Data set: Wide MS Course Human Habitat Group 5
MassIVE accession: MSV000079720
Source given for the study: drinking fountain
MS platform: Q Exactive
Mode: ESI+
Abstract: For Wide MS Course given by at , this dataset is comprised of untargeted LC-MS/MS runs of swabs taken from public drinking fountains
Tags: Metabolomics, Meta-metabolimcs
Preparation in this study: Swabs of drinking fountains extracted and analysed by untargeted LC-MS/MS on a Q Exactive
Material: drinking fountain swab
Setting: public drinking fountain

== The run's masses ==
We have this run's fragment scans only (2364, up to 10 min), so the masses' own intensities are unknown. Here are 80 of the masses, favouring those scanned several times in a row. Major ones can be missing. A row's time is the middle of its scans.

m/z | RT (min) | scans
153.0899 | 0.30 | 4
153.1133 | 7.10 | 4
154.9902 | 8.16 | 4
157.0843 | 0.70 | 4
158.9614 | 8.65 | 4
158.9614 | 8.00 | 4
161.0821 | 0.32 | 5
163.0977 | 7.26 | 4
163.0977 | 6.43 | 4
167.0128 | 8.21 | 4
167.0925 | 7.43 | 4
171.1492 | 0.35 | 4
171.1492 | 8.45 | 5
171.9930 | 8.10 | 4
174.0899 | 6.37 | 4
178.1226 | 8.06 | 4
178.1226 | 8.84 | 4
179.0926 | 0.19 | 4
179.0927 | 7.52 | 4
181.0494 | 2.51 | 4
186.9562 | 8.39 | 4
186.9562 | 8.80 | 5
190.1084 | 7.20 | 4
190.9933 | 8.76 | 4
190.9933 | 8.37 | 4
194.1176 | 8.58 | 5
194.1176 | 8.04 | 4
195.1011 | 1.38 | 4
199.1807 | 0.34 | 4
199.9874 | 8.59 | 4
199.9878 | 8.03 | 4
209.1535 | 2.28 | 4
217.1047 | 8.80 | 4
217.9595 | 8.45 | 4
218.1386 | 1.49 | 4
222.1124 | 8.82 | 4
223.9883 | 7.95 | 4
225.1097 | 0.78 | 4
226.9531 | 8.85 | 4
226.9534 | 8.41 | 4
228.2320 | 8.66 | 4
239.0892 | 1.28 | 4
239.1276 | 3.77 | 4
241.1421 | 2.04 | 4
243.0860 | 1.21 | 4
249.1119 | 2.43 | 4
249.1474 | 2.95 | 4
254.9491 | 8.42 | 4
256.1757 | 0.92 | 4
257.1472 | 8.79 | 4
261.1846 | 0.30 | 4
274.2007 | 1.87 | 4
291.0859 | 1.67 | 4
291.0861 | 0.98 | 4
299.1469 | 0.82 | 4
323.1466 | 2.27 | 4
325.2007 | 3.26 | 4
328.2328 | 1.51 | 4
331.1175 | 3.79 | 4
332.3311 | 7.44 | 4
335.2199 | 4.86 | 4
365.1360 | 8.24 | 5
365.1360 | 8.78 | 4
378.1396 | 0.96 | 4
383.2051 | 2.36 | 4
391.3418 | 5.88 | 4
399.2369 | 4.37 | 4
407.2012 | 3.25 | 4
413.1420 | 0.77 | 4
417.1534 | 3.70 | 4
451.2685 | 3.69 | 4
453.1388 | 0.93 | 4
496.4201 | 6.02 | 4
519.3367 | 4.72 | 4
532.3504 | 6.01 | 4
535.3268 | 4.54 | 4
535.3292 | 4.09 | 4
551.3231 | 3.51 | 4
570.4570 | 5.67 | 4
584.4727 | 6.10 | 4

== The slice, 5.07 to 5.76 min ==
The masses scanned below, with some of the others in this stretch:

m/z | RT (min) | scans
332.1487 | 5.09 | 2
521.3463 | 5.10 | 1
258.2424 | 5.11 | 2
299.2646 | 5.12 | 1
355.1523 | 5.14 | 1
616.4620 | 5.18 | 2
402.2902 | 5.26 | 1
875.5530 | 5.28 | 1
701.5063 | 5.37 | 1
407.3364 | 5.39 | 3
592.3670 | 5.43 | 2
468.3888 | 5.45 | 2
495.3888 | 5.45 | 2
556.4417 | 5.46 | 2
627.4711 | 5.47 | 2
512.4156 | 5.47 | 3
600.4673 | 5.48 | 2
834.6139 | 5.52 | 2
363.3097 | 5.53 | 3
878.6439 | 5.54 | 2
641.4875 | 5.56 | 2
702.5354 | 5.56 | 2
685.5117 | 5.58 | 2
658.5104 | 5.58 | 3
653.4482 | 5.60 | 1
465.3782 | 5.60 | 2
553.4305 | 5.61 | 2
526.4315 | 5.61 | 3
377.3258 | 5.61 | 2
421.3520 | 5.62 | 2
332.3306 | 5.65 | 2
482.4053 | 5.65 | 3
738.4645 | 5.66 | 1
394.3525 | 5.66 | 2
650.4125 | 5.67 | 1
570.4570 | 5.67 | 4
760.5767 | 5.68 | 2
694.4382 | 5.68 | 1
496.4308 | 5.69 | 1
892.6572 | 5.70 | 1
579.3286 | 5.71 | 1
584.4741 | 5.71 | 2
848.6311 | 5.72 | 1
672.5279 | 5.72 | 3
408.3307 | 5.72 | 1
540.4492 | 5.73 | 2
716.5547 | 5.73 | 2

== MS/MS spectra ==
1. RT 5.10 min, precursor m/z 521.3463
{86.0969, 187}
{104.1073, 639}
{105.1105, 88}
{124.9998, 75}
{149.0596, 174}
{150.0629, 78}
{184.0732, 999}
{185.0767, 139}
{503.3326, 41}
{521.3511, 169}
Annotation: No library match. Formula: undetermined. Low-mass fragments fit 104.1073 C5H14NO+, 86.0969 C5H12N+.

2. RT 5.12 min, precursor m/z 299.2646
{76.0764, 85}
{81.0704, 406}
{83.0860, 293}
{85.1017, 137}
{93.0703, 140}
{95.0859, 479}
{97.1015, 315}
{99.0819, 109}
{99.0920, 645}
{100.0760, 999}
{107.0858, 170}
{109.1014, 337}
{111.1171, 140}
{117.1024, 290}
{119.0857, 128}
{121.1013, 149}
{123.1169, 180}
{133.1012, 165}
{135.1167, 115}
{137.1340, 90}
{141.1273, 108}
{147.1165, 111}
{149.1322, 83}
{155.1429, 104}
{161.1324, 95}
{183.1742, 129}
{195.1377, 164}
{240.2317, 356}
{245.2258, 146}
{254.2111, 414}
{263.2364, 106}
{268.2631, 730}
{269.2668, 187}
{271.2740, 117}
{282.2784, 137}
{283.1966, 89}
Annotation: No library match. Formula: undetermined. Low-mass fragments fit 99.0920 C5H11N2+, 97.1015 C7H13+, 95.0859 C7H11+, 93.0703 C7H9+, 85.1017 C6H13+, 83.0860 C6H11+, 81.0704 C6H9+, 76.0764 C3H10NO+.

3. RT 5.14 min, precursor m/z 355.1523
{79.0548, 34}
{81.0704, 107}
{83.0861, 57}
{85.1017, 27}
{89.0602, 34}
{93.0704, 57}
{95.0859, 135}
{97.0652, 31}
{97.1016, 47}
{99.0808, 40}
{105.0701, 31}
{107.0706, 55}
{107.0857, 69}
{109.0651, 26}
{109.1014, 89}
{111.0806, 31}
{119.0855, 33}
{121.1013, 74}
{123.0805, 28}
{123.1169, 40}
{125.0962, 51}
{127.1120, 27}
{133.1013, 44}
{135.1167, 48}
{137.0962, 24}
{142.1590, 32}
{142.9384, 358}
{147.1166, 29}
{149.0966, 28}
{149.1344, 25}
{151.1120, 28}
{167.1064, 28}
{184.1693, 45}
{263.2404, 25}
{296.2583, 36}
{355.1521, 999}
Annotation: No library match. Formula: undetermined. Low-mass fragments fit 151.1120 C10H15O+, 149.0966 C10H13O+, 147.1166 C11H15+, 142.1590 C9H20N+, 137.0962 C9H13O+, 135.1167 C10H15+, 133.1013 C10H13+, 127.1120 C8H15O+, 123.1169 C9H15+, 121.1013 C9H13+, 119.0855 C9H11+, 111.0806 C7H11O+, 109.1014 C8H13+, 109.0651 C7H9O+, 107.0857 C8H11+, 107.0706 C4H11O3+, 105.0701 C8H9+, 99.0808 C6H11O+, 97.1016 C7H13+, 97.0652 C6H9O+, 95.0859 C7H11+, 93.0704 C7H9+, 89.0602 C4H9O2+, 85.1017 C6H13+, 83.0861 C6H11+, 81.0704 C6H9+, 79.0548 C6H7+.

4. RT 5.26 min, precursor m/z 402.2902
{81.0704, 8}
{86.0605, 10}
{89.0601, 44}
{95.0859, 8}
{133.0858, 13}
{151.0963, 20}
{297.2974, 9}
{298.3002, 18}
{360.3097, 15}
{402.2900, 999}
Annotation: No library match. Formula: undetermined. Low-mass fragments fit 133.0858 C6H13O3+, 95.0859 C7H11+, 89.0601 C4H9O2+, 86.0605 C4H8NO+, 81.0704 C6H9+.

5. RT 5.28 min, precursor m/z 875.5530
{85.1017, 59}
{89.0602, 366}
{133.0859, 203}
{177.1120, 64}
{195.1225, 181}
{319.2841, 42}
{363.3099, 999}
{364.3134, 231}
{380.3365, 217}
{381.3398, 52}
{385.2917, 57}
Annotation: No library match. Formula: undetermined. Low-mass fragments fit 133.0859 C6H13O3+, 89.0602 C4H9O2+, 85.1017 C6H13+.

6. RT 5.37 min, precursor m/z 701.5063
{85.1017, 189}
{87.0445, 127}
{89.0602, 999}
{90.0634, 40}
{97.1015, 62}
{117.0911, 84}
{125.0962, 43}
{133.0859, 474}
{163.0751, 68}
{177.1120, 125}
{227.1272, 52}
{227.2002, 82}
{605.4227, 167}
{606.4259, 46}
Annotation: Best ion formula, uncertain: C35H73O13+. Confidence 0.56.
Annotated peaks:
85.1017: C6H13+
87.0445: C4H7O2+
89.0602: C4H9O2+
97.1015: C7H13+
117.0911: C6H13O2+
133.0859: C6H13O3+
163.0751: C10H11O2+
177.1120: C8H17O4+
227.1272: C12H19O4+
227.2002: C14H27O2+
Chance of each structure for C35H72O13 [M+H]+:
CCCCCCCCCCCOCCOCCOCCOCCOCCOCCOCCOCCOCCOCCOCCOCCO 0.40
none of these 0.60

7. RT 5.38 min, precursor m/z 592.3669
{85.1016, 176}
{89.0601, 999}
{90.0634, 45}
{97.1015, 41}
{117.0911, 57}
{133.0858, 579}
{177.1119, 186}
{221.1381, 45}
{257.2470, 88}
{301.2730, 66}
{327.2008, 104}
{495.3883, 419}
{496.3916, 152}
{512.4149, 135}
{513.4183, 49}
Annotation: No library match. Tentative formulas, best first: C27H55NNaO11+, score 0.10. Low-mass fragments fit 133.0858 C6H13O3+, 117.0911 C6H13O2+, 89.0601 C4H9O2+, 85.1016 C6H13+.

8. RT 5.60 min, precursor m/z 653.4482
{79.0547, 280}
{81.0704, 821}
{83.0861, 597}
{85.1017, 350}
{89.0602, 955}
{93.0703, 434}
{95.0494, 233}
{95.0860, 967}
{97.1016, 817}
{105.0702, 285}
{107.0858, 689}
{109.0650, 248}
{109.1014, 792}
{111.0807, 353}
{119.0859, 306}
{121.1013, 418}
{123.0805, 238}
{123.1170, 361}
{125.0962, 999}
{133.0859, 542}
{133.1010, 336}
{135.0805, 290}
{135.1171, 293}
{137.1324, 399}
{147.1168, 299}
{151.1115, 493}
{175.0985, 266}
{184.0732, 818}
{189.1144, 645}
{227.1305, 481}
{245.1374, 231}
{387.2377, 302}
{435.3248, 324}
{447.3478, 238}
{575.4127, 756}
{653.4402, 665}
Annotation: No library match. Tentative formulas, best first: C34H61N4O8+, score 0.12. Low-mass fragments fit 151.1115 C10H15O+, 147.1168 C11H15+, 137.1324 C10H17+, 135.1171 C10H15+, 135.0805 C9H11O+, 133.1010 C10H13+, 133.0859 C6H13O3+, 123.1170 C9H15+, 121.1013 C9H13+, 119.0859 C9H11+, 111.0807 C7H11O+, 109.1014 C8H13+, 109.0650 C7H9O+, 107.0858 C8H11+, 105.0702 C8H9+, 97.1016 C7H13+, 95.0860 C7H11+, 95.0494 C6H7O+, 93.0703 C7H9+, 89.0602 C4H9O2+, 85.1017 C6H13+, 83.0861 C6H11+, 81.0704 C6H9+, 79.0547 C6H7+.

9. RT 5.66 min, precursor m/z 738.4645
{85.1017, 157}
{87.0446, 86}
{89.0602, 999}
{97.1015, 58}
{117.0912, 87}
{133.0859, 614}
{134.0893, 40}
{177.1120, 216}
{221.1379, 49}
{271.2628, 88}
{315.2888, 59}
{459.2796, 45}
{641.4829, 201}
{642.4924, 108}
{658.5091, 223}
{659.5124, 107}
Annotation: Tentatively CCCCCCCCCCCCCOCCOCCOCCOCCOCCOCCOCCOCCOCCOCCOS(=O)(=O)O or a related isomer (C33H68O14S, [M+NH4]+). Confidence 0.50.
Annotated peaks:
85.1017: C6H13+
87.0446: C4H7O2+
89.0602: C4H9O2+
97.1015: C7H13+
117.0912: C6H13O2+
133.0859: C6H13O3+
177.1120: C8H17O4+
221.1379: C10H21O5+
271.2628: C17H35O2+
315.2888: C19H39O3+
459.2796: C20H43O11+
641.4829: C33H69O11+ loss of H3NO3S
Chance of each structure for C33H68O14S [M+NH4]+:
CCCCCCCCCCCCCOCCOCCOCCOCCOCCOCCOCCOCCOCCOCCOS(=O)(=O)O 0.34
none of these 0.66

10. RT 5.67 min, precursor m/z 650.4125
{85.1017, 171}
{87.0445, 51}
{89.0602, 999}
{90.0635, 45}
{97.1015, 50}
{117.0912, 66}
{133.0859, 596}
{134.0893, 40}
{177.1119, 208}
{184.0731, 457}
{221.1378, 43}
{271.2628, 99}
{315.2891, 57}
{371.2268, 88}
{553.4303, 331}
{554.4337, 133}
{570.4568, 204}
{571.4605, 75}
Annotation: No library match. Formula: undetermined. Precursor loses SO3 to 570.4568. Low-mass fragments fit 133.0859 C6H13O3+, 117.0912 C6H13O2+, 89.0602 C4H9O2+, 87.0445 C4H7O2+, 85.1017 C6H13+.

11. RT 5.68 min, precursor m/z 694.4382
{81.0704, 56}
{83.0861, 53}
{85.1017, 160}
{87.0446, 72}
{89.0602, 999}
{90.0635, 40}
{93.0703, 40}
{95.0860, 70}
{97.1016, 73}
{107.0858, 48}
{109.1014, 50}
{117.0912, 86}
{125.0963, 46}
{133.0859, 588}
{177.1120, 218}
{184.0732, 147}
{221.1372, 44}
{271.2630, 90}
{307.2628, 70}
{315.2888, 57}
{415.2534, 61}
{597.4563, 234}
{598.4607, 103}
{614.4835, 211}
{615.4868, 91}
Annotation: Likely formula C31H64O13S ([M+NH4]+, ion C31H68NO13S+). Confidence 0.75.
Annotated peaks:
81.0704: C6H9+
83.0861: C6H11+
85.1017: C6H13+
87.0446: C4H7O2+
89.0602: C4H9O2+
93.0703: C7H9+
95.0860: C7H11+
97.1016: C7H13+
107.0858: C8H11+
109.1014: C8H13+
117.0912: C6H13O2+
133.0859: C6H13O3+
177.1120: C8H17O4+
271.2630: C17H35O2+
307.2628: C20H35O2+
315.2888: C19H39O3+
415.2534: C18H39O10+
597.4563: C31H65O10+ loss of H3NO3S
Chance of each structure for C31H64O13S [M+NH4]+:
CCCCCCCCCCCCCOCCOCCOCCOCCOCCOCCOCCOCCOCCOS(=O)(=O)O 0.35
none of these 0.65

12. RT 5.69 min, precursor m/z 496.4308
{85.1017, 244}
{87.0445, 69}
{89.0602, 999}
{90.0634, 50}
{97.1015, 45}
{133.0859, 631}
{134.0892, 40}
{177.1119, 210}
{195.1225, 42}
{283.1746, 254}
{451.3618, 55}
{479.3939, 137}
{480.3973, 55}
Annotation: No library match. Formula: undetermined. Low-mass fragments fit 133.0859 C6H13O3+, 89.0602 C4H9O2+, 87.0445 C4H7O2+, 85.1017 C6H13+.

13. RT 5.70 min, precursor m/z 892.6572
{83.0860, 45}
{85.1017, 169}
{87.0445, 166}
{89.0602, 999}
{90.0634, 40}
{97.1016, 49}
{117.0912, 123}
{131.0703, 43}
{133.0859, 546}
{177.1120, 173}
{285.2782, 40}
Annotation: Tentatively CCCCCCCCCCCCCCOCCOCCOCCOCCOCCOCCOCCOCCOCCOCCOCCOCCOCCOCCOCCO or a related isomer (C44H90O16, [M+NH4]+). Confidence 0.52.
Annotated peaks:
83.0860: C6H11+
85.1017: C6H13+
87.0445: C4H7O2+
89.0602: C4H9O2+
97.1016: C7H13+
117.0912: C6H13O2+
131.0703: C6H11O3+
133.0859: C6H13O3+
177.1120: C8H17O4+
285.2782: C18H37O2+
Chance of each structure for C44H90O16 [M+NH4]+:
CCCCCCCCCCCCCCOCCOCCOCCOCCOCCOCCOCCOCCOCCOCCOCCOCCOCCOCCOCCO 0.33
none of these 0.67

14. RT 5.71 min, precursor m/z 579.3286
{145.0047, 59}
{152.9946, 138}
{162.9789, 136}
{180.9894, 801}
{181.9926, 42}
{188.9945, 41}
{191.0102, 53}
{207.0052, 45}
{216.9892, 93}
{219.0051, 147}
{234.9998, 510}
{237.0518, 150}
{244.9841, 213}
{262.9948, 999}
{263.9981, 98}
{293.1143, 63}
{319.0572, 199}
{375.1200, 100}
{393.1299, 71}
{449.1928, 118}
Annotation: Best ion formula, uncertain: C28H52O10P+. Confidence 0.67.
Annotated peaks:
145.0047: C5H6O3P+
152.9946: C3H6O5P+
162.9789: C4H4O5P+
180.9894: C4H6O6P+
188.9945: C6H6O5P+
191.0102: C6H8O5P+
207.0052: C6H8O6P+
216.9892: C7H6O6P+
219.0051: C7H8O6P+
234.9998: C7H8O7P+
237.0518: C8H14O6P+
244.9841: C8H6O7P+
262.9948: C8H8O8P+
293.1143: C12H22O6P+
393.1299: C16H26O9P+
449.1928: C20H34O9P+

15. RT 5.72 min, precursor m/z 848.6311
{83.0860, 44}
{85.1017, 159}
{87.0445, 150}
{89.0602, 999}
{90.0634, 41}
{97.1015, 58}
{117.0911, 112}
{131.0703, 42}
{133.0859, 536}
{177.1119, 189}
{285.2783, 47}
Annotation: Likely formula C42H86O15 ([M+NH4]+, ion C42H90NO15+). Confidence 0.78.
Annotated peaks:
83.0860: C6H11+
85.1017: C6H13+
87.0445: C4H7O2+
89.0602: C4H9O2+
97.1015: C7H13+
117.0911: C6H13O2+
131.0703: C6H11O3+
133.0859: C6H13O3+
177.1119: C8H17O4+
285.2783: C18H37O2+
Chance of each structure for C42H86O15 [M+NH4]+:
CCCCCCCCCCCCCCOCCOCCOCCOCCOCCOCCOCCOCCOCCOCCOCCOCCOCCOCCO 0.47
none of these 0.53

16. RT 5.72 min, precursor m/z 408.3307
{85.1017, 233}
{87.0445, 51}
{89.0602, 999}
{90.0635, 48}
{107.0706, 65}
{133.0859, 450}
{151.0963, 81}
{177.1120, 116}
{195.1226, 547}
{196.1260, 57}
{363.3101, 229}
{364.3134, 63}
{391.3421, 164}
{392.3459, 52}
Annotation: Tentatively 2-[2-[2-(2-dodecoxyethoxy)ethoxy]ethoxy]ethyl formate, CCCCCCCCCCCCOCCOCCOCCOCCOC=O or a related isomer (C21H42O6, [M+NH4]+). Confidence 0.55. Class: Carboxylic acids and derivatives.
Annotated peaks:
85.1017: C6H13+
87.0445: C4H7O2+
107.0706: C4H11O3+
151.0963: C6H15O4+
195.1226: C8H19O5+
363.3101: C20H43O5+ loss of CH3NO

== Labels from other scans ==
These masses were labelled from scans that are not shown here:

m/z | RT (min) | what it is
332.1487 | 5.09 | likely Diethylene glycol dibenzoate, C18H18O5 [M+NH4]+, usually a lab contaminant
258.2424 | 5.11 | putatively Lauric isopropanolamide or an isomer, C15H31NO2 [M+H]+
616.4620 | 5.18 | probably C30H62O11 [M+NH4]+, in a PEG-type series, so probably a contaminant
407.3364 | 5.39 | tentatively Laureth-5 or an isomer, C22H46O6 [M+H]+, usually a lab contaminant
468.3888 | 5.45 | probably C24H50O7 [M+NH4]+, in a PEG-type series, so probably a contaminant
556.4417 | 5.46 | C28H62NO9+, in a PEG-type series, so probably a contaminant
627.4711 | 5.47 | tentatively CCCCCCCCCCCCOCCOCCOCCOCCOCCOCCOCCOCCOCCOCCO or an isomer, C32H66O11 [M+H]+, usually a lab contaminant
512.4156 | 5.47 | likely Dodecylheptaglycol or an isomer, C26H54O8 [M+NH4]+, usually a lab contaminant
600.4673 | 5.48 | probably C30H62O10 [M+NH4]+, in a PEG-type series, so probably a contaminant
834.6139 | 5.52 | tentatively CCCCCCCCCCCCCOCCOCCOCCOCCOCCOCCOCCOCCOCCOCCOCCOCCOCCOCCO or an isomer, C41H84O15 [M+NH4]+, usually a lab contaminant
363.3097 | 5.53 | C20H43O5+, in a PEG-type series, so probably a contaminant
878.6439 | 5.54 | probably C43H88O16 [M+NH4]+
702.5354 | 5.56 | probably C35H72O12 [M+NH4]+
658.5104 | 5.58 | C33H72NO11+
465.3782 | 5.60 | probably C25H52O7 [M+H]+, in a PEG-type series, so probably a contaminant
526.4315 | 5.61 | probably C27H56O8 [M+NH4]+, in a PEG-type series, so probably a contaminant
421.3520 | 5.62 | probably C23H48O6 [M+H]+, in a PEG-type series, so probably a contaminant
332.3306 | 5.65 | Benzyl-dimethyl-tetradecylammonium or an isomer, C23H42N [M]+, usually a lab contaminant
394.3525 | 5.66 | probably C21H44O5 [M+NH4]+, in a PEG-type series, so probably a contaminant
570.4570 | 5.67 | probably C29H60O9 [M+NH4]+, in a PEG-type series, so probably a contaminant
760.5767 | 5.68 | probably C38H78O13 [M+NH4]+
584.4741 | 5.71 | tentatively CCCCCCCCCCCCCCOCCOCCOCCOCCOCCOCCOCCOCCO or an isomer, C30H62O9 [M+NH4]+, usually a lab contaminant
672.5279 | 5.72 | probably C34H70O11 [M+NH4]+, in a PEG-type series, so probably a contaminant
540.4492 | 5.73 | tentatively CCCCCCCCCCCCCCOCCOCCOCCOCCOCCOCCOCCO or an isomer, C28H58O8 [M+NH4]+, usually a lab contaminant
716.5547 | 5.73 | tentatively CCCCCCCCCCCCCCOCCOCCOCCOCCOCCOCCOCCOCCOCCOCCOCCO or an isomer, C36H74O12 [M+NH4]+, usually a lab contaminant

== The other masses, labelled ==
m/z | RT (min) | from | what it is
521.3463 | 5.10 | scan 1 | unlabelled
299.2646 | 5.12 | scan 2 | unlabelled
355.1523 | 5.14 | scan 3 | unlabelled
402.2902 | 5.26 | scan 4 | unlabelled
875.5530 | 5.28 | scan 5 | unlabelled
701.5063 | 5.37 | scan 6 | tentatively C35H73O13+, in a PEG-type series, so probably a contaminant
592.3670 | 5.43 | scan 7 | unlabelled
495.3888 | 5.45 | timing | probably [M+H]+ of the molecule that gives 512.4156 (likely Dodecylheptaglycol or an isomer), usually a lab contaminant
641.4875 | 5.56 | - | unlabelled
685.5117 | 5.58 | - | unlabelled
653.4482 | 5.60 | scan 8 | unlabelled
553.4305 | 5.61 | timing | probably [M+H]+ of the molecule that gives 570.4570 (C29H60O9), in a PEG-type series, so probably a contaminant
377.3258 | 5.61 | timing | probably [M+H]+ of the molecule that gives 394.3525 (C21H44O5), in a PEG-type series, so probably a contaminant
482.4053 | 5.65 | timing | probably [M+NH4]+ of the molecule that gives 465.3782 (C25H52O7), in a PEG-type series, so probably a contaminant
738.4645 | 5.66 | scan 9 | tentatively CCCCCCCCCCCCCOCCOCCOCCOCCOCCOCCOCCOCCOCCOCCOS(=O)(=O)O or an isomer, C33H68O14S [M+NH4]+, usually a lab contaminant
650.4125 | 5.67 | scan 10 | unlabelled
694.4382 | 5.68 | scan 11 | probably C31H64O13S [M+NH4]+
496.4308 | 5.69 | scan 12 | unlabelled
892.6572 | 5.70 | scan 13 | tentatively CCCCCCCCCCCCCCOCCOCCOCCOCCOCCOCCOCCOCCOCCOCCOCCOCCOCCOCCOCCO or an isomer, C44H90O16 [M+NH4]+, usually a lab contaminant
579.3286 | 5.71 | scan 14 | tentatively C28H52O10P+
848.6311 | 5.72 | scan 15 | probably C42H86O15 [M+NH4]+
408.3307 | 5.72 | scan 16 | tentatively 2-[2-[2-(2-dodecoxyethoxy)ethoxy]ethoxy]ethyl formate or an isomer, C21H42O6 [M+NH4]+, usually a lab contaminant

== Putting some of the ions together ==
- At 5.47 min, 2 masses probably come from one molecule, likely Dodecylheptaglycol or an isomer (C26H54O8), usually a lab contaminant: 512.4156 [M+NH4]+ and 495.3888 [M+H]+.
- At 5.60 min, 2 masses probably come from one molecule, C25H52O7, in a PEG-type series, so probably a contaminant: 465.3782 [M+H]+ and 482.4053 [M+NH4]+.
- At 5.66 min, 2 masses probably come from one molecule, C21H44O5, in a PEG-type series, so probably a contaminant: 394.3525 [M+NH4]+ and 377.3258 [M+H]+.
- At 5.67 min, 2 masses probably come from one molecule, C29H60O9, in a PEG-type series, so probably a contaminant: 570.4570 [M+NH4]+ and 553.4305 [M+H]+.